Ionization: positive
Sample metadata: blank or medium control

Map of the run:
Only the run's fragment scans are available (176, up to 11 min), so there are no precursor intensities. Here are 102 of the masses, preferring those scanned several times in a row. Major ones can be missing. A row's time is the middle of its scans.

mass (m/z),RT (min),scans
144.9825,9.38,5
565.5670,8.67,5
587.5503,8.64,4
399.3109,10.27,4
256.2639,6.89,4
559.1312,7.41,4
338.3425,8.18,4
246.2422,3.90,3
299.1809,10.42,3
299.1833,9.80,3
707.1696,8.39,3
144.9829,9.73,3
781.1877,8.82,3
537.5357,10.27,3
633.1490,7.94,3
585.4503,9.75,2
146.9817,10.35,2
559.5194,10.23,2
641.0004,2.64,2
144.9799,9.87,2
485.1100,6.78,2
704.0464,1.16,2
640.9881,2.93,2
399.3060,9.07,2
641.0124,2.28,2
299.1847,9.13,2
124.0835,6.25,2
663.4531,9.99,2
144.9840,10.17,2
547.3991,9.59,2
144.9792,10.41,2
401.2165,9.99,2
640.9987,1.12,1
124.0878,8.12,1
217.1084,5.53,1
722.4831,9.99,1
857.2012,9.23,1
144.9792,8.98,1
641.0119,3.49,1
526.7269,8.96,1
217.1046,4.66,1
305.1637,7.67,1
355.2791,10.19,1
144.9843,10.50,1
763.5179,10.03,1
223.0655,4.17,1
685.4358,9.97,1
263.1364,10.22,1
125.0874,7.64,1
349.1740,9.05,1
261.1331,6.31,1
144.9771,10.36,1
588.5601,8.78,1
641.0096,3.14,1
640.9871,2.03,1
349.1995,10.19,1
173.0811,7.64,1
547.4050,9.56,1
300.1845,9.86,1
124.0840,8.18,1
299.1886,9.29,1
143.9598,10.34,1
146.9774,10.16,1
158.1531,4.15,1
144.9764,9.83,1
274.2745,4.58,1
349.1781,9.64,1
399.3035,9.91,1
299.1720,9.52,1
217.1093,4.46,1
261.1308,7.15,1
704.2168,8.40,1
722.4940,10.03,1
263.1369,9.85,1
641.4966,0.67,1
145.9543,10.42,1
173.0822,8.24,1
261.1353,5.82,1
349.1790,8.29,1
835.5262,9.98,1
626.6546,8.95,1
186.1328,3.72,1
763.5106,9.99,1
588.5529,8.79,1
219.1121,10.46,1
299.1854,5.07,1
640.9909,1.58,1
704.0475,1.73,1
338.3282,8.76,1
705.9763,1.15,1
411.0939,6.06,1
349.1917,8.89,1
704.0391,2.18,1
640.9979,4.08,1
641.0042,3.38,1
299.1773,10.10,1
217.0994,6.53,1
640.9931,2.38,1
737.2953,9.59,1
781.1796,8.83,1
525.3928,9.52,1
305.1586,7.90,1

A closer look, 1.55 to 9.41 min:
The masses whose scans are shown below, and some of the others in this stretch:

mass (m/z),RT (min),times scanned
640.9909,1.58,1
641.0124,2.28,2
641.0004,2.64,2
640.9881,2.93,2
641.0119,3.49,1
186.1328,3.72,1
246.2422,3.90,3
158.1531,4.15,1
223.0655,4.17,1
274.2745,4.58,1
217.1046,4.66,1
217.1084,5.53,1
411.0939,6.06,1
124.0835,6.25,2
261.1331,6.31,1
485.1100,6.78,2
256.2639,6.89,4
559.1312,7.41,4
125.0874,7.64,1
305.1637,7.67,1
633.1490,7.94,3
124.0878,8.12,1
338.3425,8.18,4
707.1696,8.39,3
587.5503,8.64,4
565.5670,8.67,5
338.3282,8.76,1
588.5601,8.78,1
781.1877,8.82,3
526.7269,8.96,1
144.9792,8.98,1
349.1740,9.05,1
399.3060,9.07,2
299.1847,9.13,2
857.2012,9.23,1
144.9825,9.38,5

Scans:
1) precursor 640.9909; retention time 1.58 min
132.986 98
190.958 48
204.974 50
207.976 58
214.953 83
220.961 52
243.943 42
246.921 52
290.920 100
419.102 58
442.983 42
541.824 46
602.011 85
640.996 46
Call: Likely inorganic or metal-containing ion. Confidence 0.65.

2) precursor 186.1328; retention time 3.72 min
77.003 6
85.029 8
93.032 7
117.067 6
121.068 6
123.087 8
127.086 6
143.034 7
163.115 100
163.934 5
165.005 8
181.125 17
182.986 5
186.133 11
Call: No confident formula. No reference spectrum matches.

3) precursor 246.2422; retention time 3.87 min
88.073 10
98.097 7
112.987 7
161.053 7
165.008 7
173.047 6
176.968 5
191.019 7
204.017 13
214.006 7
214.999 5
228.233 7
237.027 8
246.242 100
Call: Tentative composition C14H32NO2+. A better scan would help confirm this.

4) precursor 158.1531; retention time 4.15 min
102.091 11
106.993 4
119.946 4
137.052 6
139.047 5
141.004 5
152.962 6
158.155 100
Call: The ion is C9H20NO+. A better scan would help confirm this.

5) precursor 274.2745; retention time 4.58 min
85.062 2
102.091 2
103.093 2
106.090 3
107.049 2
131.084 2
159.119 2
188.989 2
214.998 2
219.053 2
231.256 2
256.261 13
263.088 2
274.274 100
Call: Tentative composition C16H36NO2+.

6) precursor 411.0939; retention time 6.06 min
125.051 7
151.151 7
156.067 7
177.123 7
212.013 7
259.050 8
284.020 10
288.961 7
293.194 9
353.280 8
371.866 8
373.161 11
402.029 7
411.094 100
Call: Tentative composition C20H15F3N2NaO3+. This ion alone may not settle the call.

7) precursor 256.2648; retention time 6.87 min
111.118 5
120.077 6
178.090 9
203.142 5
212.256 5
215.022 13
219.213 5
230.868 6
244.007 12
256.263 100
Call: Tentative composition C16H34NO+. A better scan would help confirm this.

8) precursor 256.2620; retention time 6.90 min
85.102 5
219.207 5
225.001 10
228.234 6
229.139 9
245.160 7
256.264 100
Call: Tentative composition C16H34NO+. A better scan would help confirm this.

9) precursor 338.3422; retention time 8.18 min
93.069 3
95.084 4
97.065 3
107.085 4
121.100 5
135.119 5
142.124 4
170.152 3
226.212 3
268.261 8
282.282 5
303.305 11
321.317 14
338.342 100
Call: The ion is C22H44NO+.

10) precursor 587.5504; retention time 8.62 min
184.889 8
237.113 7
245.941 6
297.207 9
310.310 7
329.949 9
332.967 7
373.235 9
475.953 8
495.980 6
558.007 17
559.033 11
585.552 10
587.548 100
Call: Tentative composition C36H72N2NaO2+. This ion alone may not settle the call.

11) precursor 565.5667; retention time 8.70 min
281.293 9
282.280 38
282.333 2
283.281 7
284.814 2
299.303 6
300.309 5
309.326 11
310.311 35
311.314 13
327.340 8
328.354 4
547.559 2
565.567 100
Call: Tentatively N-[2-(hexadecanoylamino)ethyl]octadecanamide, CCCCCCCCCCCCCCCCCC(=O)NCCNC(=O)CCCCCCCCCCCCCCC or a related isomer (C36H72N2O2, [M+H]+). A better scan would help confirm this. Confidence 0.69.
Peaks:
- m/z 565.567 C36H73N2O2+ (precursor)
- m/z 310.311 C20H40NO+
- m/z 309.326 C20H41N2+
- m/z 282.280 C18H36NO+

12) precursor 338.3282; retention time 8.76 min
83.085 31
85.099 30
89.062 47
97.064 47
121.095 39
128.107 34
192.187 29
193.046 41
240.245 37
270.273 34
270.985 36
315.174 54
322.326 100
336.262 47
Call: No confident formula. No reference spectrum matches.

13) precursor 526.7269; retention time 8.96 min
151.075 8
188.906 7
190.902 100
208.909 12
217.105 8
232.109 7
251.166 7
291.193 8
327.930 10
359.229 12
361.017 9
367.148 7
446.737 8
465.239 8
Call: Likely inorganic or metal-containing ion. A better scan would help confirm this. Confidence 0.78.

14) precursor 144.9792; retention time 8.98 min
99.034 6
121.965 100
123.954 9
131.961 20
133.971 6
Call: Likely inorganic or metal-containing ion. A better scan would help confirm this. Confidence 0.74.

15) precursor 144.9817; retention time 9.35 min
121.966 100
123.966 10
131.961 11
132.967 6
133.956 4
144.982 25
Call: Likely inorganic or metal-containing ion. Confidence 0.80.

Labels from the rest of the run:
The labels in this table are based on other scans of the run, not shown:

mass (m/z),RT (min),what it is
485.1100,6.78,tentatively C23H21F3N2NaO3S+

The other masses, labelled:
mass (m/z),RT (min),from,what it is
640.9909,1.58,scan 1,probably an inorganic or metal-containing ion
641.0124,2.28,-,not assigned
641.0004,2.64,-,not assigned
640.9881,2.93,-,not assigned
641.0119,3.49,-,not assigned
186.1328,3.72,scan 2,not assigned
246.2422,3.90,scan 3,tentatively C14H32NO2+
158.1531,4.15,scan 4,probably C9H20NO+
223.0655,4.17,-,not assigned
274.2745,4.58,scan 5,tentatively C16H36NO2+
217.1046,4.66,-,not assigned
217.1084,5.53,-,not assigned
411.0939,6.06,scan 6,tentatively C20H15F3N2NaO3+
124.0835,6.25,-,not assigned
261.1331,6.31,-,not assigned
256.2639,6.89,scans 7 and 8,tentatively C16H34NO+
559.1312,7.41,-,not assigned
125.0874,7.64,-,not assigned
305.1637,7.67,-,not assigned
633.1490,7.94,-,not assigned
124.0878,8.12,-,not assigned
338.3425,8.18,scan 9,probably C22H44NO+
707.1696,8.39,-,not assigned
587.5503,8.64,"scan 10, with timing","probably [M+Na]+ of the molecule that gives 565.5670 (tentatively N-[2-(hexadecanoylamino)ethyl]octadecanamide or an isomer), usually a lab contaminant"
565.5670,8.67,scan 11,"tentatively N-[2-(hexadecanoylamino)ethyl]octadecanamide or an isomer, C36H72N2O2 [M+H]+, usually a lab contaminant"
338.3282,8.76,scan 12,not assigned
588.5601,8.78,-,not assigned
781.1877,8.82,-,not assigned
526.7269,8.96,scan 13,probably an inorganic or metal-containing ion
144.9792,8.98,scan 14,probably an inorganic or metal-containing ion
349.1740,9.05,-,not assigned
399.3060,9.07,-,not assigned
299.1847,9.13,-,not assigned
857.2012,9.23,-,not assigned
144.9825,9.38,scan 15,probably an inorganic or metal-containing ion

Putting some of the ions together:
- At 8.67 min, 2 masses probably come from one molecule, tentatively N-[2-(hexadecanoylamino)ethyl]octadecanamide or an isomer (C36H72N2O2), usually a lab contaminant: 565.5670 [M+H]+ and 587.5503 [M+Na]+.